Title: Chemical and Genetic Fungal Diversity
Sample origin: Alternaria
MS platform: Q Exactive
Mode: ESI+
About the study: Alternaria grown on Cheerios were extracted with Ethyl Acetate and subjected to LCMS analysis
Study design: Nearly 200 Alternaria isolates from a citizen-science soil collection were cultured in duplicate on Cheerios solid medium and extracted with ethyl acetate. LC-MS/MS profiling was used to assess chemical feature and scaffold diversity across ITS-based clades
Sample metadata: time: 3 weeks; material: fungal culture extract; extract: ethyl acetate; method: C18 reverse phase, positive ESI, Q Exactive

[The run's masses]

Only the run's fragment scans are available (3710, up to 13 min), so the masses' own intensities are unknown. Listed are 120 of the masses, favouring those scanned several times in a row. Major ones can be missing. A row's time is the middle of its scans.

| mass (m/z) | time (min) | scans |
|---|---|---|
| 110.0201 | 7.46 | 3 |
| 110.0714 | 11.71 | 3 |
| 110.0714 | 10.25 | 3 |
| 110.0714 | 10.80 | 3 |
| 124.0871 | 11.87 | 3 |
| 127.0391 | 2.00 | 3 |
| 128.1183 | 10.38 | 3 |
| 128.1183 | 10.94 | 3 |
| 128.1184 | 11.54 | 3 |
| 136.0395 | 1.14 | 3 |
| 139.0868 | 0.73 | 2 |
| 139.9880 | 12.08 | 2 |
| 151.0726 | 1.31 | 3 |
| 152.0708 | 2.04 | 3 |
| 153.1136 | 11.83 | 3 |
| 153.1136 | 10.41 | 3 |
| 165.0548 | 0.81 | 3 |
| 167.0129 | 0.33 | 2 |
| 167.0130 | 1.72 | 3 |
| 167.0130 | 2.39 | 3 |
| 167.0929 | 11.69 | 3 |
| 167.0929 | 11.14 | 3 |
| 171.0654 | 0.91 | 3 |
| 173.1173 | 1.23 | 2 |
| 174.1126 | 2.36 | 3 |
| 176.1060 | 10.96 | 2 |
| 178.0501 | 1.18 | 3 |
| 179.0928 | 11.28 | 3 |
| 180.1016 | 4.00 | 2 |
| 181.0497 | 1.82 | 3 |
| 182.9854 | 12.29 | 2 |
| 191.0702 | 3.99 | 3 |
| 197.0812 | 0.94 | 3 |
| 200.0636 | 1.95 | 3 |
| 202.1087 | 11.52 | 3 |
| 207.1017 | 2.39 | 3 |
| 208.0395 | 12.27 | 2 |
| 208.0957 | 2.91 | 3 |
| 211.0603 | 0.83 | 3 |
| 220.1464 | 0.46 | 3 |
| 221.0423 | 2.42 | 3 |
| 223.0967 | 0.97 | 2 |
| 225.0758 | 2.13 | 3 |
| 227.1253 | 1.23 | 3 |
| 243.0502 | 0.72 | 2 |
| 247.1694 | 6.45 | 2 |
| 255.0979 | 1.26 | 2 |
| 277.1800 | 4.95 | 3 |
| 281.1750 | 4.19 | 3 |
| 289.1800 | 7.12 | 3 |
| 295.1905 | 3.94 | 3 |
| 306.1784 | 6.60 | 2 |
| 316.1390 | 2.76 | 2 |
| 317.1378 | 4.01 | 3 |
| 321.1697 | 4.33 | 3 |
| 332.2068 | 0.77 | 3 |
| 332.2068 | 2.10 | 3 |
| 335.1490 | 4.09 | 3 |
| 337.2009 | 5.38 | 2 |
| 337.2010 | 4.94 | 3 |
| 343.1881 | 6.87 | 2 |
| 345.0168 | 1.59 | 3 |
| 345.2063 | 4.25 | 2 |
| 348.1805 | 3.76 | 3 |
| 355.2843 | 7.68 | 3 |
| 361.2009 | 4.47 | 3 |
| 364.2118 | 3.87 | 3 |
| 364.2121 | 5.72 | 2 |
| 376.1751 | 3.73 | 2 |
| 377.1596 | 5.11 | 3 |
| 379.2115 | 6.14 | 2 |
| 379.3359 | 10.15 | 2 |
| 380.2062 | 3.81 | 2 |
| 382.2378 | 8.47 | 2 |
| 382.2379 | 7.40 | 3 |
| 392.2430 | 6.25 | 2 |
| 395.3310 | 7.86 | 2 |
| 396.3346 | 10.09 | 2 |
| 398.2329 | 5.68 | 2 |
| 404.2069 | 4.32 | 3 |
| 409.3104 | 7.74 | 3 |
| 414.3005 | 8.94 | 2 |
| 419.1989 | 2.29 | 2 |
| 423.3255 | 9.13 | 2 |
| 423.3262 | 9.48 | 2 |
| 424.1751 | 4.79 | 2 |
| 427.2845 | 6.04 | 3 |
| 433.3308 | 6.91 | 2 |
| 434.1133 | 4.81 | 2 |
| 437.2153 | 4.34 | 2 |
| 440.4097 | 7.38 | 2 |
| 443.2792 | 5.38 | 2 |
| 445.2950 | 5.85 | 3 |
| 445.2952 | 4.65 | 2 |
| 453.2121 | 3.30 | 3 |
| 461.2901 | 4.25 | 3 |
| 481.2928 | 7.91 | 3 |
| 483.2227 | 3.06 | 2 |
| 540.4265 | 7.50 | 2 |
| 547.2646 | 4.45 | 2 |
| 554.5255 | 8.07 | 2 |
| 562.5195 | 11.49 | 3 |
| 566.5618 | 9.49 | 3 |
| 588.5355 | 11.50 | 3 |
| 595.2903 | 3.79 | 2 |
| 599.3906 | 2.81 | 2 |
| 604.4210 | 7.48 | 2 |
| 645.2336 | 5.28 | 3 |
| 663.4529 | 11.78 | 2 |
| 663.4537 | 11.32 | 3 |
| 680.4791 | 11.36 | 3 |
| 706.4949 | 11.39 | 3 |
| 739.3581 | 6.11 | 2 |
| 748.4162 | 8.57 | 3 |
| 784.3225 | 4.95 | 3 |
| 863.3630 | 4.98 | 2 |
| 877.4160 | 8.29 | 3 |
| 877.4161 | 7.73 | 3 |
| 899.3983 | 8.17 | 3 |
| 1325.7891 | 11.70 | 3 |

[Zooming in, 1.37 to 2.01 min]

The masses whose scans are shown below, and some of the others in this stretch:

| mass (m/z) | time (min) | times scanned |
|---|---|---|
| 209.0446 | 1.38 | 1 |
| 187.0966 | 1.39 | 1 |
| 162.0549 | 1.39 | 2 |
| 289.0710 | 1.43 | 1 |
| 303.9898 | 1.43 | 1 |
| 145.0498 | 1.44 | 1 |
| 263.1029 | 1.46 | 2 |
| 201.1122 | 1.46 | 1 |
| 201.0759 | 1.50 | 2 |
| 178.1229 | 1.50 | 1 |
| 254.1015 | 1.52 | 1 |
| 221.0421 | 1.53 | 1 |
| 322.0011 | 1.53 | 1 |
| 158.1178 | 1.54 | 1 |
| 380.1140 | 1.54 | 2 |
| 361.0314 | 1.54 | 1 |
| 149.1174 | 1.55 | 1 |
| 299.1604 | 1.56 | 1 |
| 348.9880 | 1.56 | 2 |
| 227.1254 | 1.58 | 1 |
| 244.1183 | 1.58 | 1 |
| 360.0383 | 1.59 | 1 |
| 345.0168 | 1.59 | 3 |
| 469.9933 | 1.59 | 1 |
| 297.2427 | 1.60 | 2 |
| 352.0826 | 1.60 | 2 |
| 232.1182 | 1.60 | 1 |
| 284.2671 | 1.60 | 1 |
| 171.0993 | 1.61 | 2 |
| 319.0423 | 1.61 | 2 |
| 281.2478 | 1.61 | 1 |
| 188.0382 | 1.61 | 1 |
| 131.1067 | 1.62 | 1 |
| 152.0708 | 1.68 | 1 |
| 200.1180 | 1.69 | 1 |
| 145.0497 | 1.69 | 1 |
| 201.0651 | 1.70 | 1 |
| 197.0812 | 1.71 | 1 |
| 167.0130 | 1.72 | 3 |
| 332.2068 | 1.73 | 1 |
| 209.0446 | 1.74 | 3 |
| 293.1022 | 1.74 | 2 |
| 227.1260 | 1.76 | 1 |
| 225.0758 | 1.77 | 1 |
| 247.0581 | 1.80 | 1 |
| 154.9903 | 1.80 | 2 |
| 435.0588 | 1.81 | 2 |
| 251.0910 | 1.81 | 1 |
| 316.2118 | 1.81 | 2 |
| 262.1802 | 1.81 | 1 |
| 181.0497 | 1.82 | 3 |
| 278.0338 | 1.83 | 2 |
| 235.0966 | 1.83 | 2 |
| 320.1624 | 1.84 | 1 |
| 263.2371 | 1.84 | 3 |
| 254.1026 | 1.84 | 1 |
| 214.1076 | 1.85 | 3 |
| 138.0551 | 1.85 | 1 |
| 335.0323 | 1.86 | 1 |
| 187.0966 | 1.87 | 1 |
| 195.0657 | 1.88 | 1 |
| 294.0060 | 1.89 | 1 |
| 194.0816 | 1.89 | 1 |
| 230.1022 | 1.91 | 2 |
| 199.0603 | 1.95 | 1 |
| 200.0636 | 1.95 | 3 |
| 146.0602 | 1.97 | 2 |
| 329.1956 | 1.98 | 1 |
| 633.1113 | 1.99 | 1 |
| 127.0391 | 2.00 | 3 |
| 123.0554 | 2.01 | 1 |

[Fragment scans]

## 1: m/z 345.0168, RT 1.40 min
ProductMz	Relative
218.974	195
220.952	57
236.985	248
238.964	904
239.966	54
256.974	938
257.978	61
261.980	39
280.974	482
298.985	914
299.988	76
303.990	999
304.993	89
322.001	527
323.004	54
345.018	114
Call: Reads as inorganic or metal-containing ion. (p = 0.80)

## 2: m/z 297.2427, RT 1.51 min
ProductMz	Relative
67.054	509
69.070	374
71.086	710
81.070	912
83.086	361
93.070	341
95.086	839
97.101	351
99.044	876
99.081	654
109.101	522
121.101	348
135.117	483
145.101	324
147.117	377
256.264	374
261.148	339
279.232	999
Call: The ion is C18H33O3+. (p = 1.00).
Assigned peaks: 67.054 = C5H7+ | 69.070 = C5H9+ | 71.086 = C5H11+ | 81.070 = C6H9+ | 83.086 = C6H11+ | 93.070 = C7H9+ | 95.086 = C7H11+ | 97.101 = C7H13+ | 99.044 = C5H7O2+ | 99.081 = C6H11O+ | 109.101 = C8H13+ | 121.101 = C9H13+ | 135.117 = C10H15+ | 145.101 = C11H13+ | 147.117 = C11H15+ | 279.232 = C18H31O2+ loss of H2O

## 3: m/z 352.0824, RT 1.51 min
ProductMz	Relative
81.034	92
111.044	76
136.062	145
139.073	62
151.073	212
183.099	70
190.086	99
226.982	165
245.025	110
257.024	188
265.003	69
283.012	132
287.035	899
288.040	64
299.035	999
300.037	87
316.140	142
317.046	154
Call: Tentatively CC(=O)Nc1ccc(C(O)C(CO)NC(=O)C(Cl)Cl)cc1 or a related isomer (C13H16Cl2N2O4, [M+NH4]+). (p = 0.51).
Candidates for C13H16Cl2N2O4 [M+NH4]+, with the chance of each: 0.38 CC(=O)Nc1ccc(C(O)C(CO)NC(=O)C(Cl)Cl)cc1 | 0.62 something else
Assigned peaks: 81.034 = C5H5O+ | 111.044 = C6H7O2+ | 190.086 = C11H12NO2+ | 245.025 = C10H11Cl2N2O+ | 257.024 = C11H11Cl2N2O+ | 265.003 = C10H11Cl2O4+ loss of C3H9N3 | 283.012 = C8H11Cl2N3O4+• | 287.035 = C12H13Cl2N2O2+ | 299.035 = C13H13Cl2N2O2+ loss of 2 H2O + NH3 | 317.046 = C13H15Cl2N2O3+ loss of H2O + NH3

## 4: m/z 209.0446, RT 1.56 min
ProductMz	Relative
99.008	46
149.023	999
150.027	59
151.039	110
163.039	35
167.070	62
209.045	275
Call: Best ion formula, uncertain: C10H9O5+. (p = 0.88).
Assigned peaks: 99.008 = C4H3O3+ | 149.023 = C8H5O3+ loss of C2H4O2 | 151.039 = C8H7O3+ loss of C2H2O2 | 209.045 = C10H9O5+ precursor

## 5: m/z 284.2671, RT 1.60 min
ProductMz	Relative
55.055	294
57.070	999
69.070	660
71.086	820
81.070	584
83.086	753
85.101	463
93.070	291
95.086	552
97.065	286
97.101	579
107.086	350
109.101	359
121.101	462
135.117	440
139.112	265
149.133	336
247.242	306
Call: Low-mass fragments fit 83.086 C6H11+, 81.070 C6H9+, 71.086 C5H11+, 69.070 C5H9+, 57.070 C4H9+, 55.055 C4H7+. Formula: undetermined. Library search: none.

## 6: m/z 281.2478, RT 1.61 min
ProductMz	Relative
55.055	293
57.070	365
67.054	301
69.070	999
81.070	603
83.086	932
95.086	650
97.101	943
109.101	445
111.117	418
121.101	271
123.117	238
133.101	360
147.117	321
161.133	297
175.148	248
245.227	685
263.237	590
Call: The ion is C18H33O2+. (p = 1.00). Likely class: Fatty Acyls.
Assigned peaks: 55.055 = C4H7+ | 57.070 = C4H9+ | 67.054 = C5H7+ | 69.070 = C5H9+ | 81.070 = C6H9+ | 83.086 = C6H11+ | 95.086 = C7H11+ | 97.101 = C7H13+ | 109.101 = C8H13+ | 111.117 = C8H15+ | 121.101 = C9H13+ | 123.117 = C9H15+ | 133.101 = C10H13+ | 147.117 = C11H15+ | 245.227 = C18H29+ loss of 2 H2O | 263.237 = C18H31O+ loss of H2O

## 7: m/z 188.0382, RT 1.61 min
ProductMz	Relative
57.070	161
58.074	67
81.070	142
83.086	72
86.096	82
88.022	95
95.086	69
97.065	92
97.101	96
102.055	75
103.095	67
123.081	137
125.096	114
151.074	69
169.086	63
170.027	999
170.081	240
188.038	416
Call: Neutral losses: H2O to 170.027. Low-mass fragments fit 102.055 C4H8NO2+, 97.065 C6H9O+, 81.070 C6H9+, 57.070 C4H9+. Ranked ion formulas (unconfirmed): C7H10NO3S+ 0.48. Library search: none.

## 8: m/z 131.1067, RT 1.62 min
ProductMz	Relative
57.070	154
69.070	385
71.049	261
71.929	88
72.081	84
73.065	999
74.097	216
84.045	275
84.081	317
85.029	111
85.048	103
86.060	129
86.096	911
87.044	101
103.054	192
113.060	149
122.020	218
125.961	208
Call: Low-mass fragments fit 87.044 C4H7O2+, 86.096 C5H12N+, 86.060 C4H8NO+, 84.081 C5H10N+, 74.097 C4H12N+, 73.065 C4H9O+, 72.081 C4H10N+, 71.049 C4H7O+, 69.070 C5H9+, 57.070 C4H9+. Often a marker: 86.096 (leucine or isoleucine immonium), 84.081 (lysine or pipecolate immonium); isomers are possible. Formula: undetermined. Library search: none.

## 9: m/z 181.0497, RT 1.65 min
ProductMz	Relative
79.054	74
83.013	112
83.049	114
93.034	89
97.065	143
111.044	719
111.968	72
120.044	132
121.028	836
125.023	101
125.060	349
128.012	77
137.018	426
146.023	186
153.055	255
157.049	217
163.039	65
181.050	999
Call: The ion is C9H9O4+. (p = 1.00).
Assigned peaks: 79.054 = C6H7+ | 83.013 = C4H3O2+ loss of C5H6O2 | 83.049 = C5H7O+ loss of C4H2O3 | 93.034 = C6H5O+ loss of C3H4O3 | 97.065 = C6H9O+ loss of C3O3 | 111.044 = C6H7O2+ loss of C3H2O2 | 121.028 = C7H5O2+ loss of C2H4O2 | 125.023 = C6H5O3+ loss of C3H4O | 125.060 = C7H9O2+ loss of C2O2 | 153.055 = C8H9O3+ loss of CO | 163.039 = C9H7O3+ loss of H2O | 181.050 = C9H9O4+ precursor

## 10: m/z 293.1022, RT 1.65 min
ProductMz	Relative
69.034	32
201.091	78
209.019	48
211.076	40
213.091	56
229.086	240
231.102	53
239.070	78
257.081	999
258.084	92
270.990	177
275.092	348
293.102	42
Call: [M+H]+ of C15H16O6. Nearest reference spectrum Altenuene, COc1cc(O)c2c(c1)C1=CC(O)C(O)CC1(C)OC2=O; the fit is partial, so an isomer is as likely.
Assigned peaks: 69.034 = C4H5O+ | 201.091 = C13H13O2+ loss of C2H4O4 | 211.076 = C14H11O2+ | 213.091 = C14H13O2+ loss of CH4O4 | 229.086 = C14H13O3+ loss of CH2O2 + H2O | 231.102 = C14H15O3+ loss of CH2O3 | 239.070 = C15H11O3+ loss of 3 H2O | 257.081 = C15H13O4+ loss of 2 H2O | 275.092 = C15H15O5+ loss of H2O | 293.102 = C15H17O6+ precursor

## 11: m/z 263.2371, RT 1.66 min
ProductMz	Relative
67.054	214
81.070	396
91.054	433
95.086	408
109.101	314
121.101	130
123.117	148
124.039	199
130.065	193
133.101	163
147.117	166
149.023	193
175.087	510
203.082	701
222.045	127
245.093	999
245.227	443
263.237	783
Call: The ion is C18H31O+. (p = 1.00).
Assigned peaks: 67.054 = C5H7+ | 81.070 = C6H9+ | 91.054 = C7H7+ | 95.086 = C7H11+ | 109.101 = C8H13+ | 121.101 = C9H13+ | 123.117 = C9H15+ | 133.101 = C10H13+ | 147.117 = C11H15+ | 245.227 = C18H29+ loss of H2O | 263.237 = C18H31O+ precursor

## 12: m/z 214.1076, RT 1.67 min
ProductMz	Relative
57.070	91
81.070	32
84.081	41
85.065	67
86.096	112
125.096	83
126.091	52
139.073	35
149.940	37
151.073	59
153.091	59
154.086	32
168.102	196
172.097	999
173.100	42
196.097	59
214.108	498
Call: The ion is C10H16NO4+. (p = 1.00).
Assigned peaks: 57.070 = C4H9+ | 84.081 = C5H10N+ | 85.065 = C5H9O+ | 86.096 = C5H12N+ | 125.096 = C8H13O+ loss of C2H3NO3 | 126.091 = C7H12NO+ loss of C3H4O3 | 153.091 = C9H13O2+ loss of CH3NO2 | 168.102 = C9H14NO2+ loss of CH2O2 | 172.097 = C8H14NO3+ loss of C2H2O | 196.097 = C10H14NO3+ loss of H2O | 214.108 = C10H16NO4+ precursor

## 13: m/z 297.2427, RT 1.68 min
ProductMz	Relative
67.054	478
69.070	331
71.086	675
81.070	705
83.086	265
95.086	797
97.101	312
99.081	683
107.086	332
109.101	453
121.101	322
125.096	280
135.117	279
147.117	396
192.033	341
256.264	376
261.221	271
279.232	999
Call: The ion is C18H33O3+. (p = 1.00).
Assigned peaks: 67.054 = C5H7+ | 69.070 = C5H9+ | 71.086 = C5H11+ | 81.070 = C6H9+ | 83.086 = C6H11+ | 95.086 = C7H11+ | 97.101 = C7H13+ | 99.081 = C6H11O+ | 107.086 = C8H11+ | 109.101 = C8H13+ | 121.101 = C9H13+ | 125.096 = C8H13O+ | 135.117 = C10H15+ | 147.117 = C11H15+ | 261.221 = C18H29O+ loss of 2 H2O | 279.232 = C18H31O2+ loss of H2O

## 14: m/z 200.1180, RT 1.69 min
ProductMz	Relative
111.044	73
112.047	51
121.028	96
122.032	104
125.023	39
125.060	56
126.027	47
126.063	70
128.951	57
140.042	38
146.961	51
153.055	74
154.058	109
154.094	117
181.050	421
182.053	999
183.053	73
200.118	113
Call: Formula: undetermined. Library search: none.

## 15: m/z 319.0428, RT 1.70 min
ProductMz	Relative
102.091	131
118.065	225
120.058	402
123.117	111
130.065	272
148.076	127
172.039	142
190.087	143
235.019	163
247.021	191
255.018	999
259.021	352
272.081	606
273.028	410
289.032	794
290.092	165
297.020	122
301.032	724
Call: Best ion formula, uncertain: C13H12NaO8+. A better scan would help confirm this. Much of the strong signal is not assigned to this ion.

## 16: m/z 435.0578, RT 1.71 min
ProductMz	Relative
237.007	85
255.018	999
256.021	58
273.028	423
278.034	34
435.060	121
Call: Formula: undetermined. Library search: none.

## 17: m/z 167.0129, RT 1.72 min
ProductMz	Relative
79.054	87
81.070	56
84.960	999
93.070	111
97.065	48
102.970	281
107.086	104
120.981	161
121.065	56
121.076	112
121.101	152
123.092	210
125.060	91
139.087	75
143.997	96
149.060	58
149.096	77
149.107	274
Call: Likely calcium adduct ion: CaC5H7N2O2+. A better scan would help confirm this. (p = 0.87)

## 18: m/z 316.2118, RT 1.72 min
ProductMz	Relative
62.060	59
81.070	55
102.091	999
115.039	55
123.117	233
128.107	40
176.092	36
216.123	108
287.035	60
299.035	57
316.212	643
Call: C16H30NO5+; most likely C16H29NO5 as [M+H]+. No structure assigned. (p = 0.89).
Candidates for C16H29NO5 [M+H]+, with the chance of each: 0.11 COC(=O)CCC(=O)OCCN1C(C)(C)CC(O)CC1(C)C | 0.03 CC1(C)CC(OC(=O)CCCC(=O)O)CC(C)(C)N1CCO (in silico) | 0.03 COC(=O)CCC(=O)OC1CC(C)(C)N(CCO)C(C)(C)C1 (in silico) | 0.83 something else
Assigned peaks: 62.060 = C2H8NO+ | 81.070 = C6H9+ | 102.091 = C5H12NO+ | 115.039 = C5H7O3+ | 123.117 = C9H15+ | 128.107 = C7H14NO+ | 216.123 = C10H18NO4+ | 316.212 = C16H30NO5+ precursor

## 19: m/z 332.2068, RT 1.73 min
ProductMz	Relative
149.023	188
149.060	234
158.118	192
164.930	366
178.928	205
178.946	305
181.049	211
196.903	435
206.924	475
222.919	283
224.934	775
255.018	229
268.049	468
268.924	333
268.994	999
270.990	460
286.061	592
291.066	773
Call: Best ion formula, uncertain: C16H30NO6+. A better scan would help confirm this. Much of the strong signal is not assigned to this ion.

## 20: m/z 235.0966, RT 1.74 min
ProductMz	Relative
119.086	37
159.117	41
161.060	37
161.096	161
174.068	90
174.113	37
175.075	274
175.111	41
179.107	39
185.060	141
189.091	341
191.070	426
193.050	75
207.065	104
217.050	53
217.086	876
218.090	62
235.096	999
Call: C13H15O4+; most likely C13H14O4 as [M+H]+. No structure assigned. (p = 0.84).
Assigned peaks: 119.086 = C9H11+ | 161.060 = C10H9O2+ loss of C3H6O2 | 161.096 = C11H13O+ loss of C2H2O3 | 174.068 = C11H10O2+• | 175.075 = C11H11O2+ loss of C2H4O2 | 179.107 = C11H15O2+ loss of C2O2 | 185.060 = C12H9O2+ | 189.091 = C12H13O2+ loss of CH2O2 | 191.070 = C11H11O3+ loss of C2H4O | 193.050 = C10H9O4+ loss of C3H6 | 207.065 = C11H11O4+ loss of C2H4 | 217.086 = C13H13O3+ loss of H2O | 235.096 = C13H15O4+ precursor

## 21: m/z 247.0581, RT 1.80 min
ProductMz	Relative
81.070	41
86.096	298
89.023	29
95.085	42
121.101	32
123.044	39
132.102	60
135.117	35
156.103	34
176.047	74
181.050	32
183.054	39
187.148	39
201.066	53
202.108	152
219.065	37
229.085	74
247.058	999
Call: Low-mass fragments fit 123.044 C7H7O2+, 95.085 C7H11+, 89.023 C3H5O3+, 86.096 C5H12N+, 81.070 C6H9+. Often a marker: 86.096 (leucine or isoleucine immonium); isomers are possible. Formula: undetermined. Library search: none.

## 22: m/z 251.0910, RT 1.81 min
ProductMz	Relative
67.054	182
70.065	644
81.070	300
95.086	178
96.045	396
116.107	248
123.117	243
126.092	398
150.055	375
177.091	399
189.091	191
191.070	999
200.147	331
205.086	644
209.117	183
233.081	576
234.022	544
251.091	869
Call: Neutral losses: H2O to 233.081, CH2O2 to 205.086, C2H4O2 to 191.070, C2H2O3 to 177.091. Low-mass fragments fit 123.117 C9H15+, 116.107 C6H14NO+, 96.045 C5H6NO+, 95.086 C7H11+, 81.070 C6H9+, 70.065 C4H8N+, 67.054 C5H7+. Often a marker: 70.065 (proline immonium); isomers are possible. Formula: undetermined. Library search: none.

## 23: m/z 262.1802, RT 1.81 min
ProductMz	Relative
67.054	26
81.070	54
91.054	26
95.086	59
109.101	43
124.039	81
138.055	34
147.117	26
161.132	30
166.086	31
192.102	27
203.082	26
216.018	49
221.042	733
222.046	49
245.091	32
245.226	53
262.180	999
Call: Best ion formula, uncertain: C16H24NO2+. A better scan would help confirm this.

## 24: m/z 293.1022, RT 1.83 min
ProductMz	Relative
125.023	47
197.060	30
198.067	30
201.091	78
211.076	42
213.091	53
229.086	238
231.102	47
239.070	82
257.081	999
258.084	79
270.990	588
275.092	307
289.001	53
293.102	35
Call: Likely Altenuene, COc1cc(O)c2c(c1)C1=CC(O)C(O)CC1(C)OC2=O (C15H16O6, [M+H]+). (p = 0.90).
Candidates for C15H16O6 [M+H]+, with the chance of each: 0.90 Altenuene, COc1cc(O)c2c(c1)C1=CC(O)C(O)CC1(C)OC2=O | 0.10 something else
Assigned peaks: 125.023 = C6H5O3+ | 201.091 = C13H13O2+ loss of C2H4O4 | 211.076 = C14H11O2+ | 213.091 = C14H13O2+ loss of CH4O4 | 229.086 = C14H13O3+ loss of CH2O2 + H2O | 231.102 = C14H15O3+ loss of CH2O3 | 239.070 = C15H11O3+ loss of 3 H2O | 257.081 = C15H13O4+ loss of 2 H2O | 275.092 = C15H15O5+ loss of H2O | 293.102 = C15H17O6+ precursor

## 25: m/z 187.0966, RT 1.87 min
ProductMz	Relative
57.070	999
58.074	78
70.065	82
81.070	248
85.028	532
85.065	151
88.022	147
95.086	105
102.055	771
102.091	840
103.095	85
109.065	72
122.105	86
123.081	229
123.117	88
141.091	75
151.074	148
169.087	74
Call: Best ion formula, uncertain: C9H15O4+. (p = 0.61).
Assigned peaks: 57.070 = C4H9+ | 81.070 = C6H9+ | 85.028 = C4H5O2+ | 85.065 = C5H9O+ | 95.086 = C7H11+ loss of C2H4O4 | 109.065 = C7H9O+ loss of C2H6O3 | 123.081 = C8H11O+ loss of CH2O2 + H2O | 141.091 = C8H13O2+ loss of CH2O2 | 169.087 = C9H13O3+ loss of H2O

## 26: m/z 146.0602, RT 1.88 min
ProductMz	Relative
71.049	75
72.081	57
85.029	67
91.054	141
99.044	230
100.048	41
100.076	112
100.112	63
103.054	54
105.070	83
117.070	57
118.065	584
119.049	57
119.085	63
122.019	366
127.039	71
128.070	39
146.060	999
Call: Best ion formula, uncertain: C9H8NO+.

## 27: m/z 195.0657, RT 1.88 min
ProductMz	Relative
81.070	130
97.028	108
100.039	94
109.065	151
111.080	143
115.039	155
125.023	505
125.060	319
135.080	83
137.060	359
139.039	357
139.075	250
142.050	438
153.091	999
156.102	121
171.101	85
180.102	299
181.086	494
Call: C10H11O4+; most likely C10H10O4 as [M+H]+. No structure assigned. (p = 0.80).
Assigned peaks: 81.070 = C6H9+ | 97.028 = C5H5O2+ loss of C5H6O2 | 109.065 = C7H9O+ loss of C3H2O3 | 111.080 = C7H11O+ loss of C3O3 | 115.039 = C5H7O3+ loss of C5H4O | 125.023 = C6H5O3+ loss of C4H6O | 125.060 = C7H9O2+ loss of C3H2O2 | 137.060 = C8H9O2+ loss of C2H2O2 | 139.039 = C7H7O3+ loss of C3H4O | 139.075 = C8H11O2+ loss of C2O2

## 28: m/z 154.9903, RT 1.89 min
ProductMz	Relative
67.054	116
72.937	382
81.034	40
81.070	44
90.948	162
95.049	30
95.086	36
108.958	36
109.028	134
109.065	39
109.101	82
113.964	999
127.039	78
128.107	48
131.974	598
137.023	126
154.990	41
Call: Reads as inorganic or metal-containing ion. (p = 0.80)

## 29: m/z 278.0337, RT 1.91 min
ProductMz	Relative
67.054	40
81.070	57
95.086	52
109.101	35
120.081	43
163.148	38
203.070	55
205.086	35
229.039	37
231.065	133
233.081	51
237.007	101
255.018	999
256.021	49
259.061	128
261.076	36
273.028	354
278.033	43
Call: Low-mass fragments fit 95.086 C7H11+, 81.070 C6H9+. Formula: undetermined. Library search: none.

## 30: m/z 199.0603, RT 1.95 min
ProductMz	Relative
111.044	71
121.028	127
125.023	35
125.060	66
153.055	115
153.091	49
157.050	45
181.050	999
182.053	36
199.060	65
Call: C9H11O5+; most likely C9H10O5 as [M+H]+. No structure assigned. (p = 0.98).
Assigned peaks: 111.044 = C6H7O2+ loss of C3H4O3 | 121.028 = C7H5O2+ loss of C2H6O3 | 125.060 = C7H9O2+ loss of C2H2O3 | 153.055 = C8H9O3+ loss of CH2O2 | 157.050 = C7H9O4+ loss of C2H2O | 181.050 = C9H9O4+ loss of H2O | 199.060 = C9H11O5+ precursor

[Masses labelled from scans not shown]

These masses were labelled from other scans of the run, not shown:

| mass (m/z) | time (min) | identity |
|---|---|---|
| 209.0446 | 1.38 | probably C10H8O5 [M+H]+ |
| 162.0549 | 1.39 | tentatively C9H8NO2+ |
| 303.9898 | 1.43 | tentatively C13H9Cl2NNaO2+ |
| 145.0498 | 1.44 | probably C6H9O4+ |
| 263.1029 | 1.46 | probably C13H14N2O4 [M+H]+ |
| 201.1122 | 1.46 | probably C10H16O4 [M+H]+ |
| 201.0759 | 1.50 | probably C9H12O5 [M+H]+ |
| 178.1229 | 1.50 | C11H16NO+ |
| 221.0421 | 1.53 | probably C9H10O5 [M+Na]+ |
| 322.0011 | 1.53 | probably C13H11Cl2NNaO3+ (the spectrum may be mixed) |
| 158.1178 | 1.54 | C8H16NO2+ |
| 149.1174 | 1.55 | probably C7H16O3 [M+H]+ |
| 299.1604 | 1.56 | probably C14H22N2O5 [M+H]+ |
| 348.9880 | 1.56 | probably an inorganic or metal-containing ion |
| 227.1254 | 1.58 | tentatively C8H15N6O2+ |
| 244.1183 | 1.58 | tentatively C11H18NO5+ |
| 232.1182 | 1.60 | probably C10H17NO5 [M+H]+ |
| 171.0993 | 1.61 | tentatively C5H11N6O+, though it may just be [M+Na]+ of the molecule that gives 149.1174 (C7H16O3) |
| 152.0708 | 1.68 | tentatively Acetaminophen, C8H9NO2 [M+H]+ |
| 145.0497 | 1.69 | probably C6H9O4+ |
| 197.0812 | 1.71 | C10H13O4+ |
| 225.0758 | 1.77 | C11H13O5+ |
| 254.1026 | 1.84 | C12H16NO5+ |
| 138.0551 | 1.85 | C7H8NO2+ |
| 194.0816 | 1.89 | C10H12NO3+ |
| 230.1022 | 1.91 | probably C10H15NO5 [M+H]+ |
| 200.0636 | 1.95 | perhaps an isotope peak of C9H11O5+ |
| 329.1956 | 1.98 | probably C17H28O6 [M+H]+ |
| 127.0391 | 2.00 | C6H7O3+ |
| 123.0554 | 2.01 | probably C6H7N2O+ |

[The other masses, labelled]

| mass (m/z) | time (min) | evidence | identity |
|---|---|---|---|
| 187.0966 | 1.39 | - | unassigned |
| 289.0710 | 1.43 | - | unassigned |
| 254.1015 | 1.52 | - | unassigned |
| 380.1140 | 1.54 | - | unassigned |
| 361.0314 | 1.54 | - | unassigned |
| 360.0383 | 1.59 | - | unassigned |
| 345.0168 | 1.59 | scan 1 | probably an inorganic or metal-containing ion |
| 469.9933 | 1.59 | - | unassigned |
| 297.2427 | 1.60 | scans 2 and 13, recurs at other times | C18H33O3+ (perhaps background, or a peak's tail) |
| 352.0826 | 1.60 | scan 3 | tentatively CC(=O)Nc1ccc(C(O)C(CO)NC(=O)C(Cl)Cl)cc1 or an isomer, C13H16Cl2N2O4 [M+NH4]+ |
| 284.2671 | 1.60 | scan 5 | unassigned |
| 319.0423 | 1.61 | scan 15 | tentatively C13H12NaO8+ (the spectrum may be mixed) |
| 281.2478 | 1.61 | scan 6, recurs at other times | C18H33O2+ (perhaps background, or a peak's tail) |
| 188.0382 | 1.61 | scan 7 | unassigned |
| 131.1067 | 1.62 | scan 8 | unassigned |
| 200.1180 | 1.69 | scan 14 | unassigned |
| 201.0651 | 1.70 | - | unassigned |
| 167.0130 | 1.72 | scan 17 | probably a calcium adduct ion |
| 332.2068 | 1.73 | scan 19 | tentatively C16H30NO6+ (the spectrum may be mixed) |
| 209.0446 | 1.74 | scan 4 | tentatively C10H9O5+ |
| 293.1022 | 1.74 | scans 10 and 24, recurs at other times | likely Altenuene, C15H16O6 [M+H]+ (perhaps background, or a peak's tail) |
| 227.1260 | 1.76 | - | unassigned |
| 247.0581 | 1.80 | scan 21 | unassigned |
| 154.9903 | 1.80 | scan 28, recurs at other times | probably an inorganic or metal-containing ion (perhaps background, or a peak's tail) |
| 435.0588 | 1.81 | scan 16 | unassigned |
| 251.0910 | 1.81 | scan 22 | unassigned |
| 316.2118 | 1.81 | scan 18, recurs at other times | probably C16H29NO5 [M+H]+ (perhaps background, or a peak's tail) |
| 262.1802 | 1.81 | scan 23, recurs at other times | tentatively C16H24NO2+ (perhaps background, or a peak's tail) |
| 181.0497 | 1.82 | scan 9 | C9H9O4+ |
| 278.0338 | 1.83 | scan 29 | unassigned |
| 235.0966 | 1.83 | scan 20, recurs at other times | probably C13H14O4 [M+H]+ (perhaps background, or a peak's tail) |
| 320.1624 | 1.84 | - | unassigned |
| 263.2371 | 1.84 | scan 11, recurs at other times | C18H31O+ (perhaps background, or a peak's tail) |
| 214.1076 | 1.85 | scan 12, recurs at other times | C10H16NO4+ (perhaps background, or a peak's tail) |
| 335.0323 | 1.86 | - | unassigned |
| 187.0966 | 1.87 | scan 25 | tentatively C9H15O4+ |
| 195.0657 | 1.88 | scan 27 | probably C10H10O4 [M+H]+ |
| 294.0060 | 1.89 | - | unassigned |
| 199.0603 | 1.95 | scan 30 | probably C9H10O5 [M+H]+ |
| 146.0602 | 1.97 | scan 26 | tentatively C9H8NO+ |
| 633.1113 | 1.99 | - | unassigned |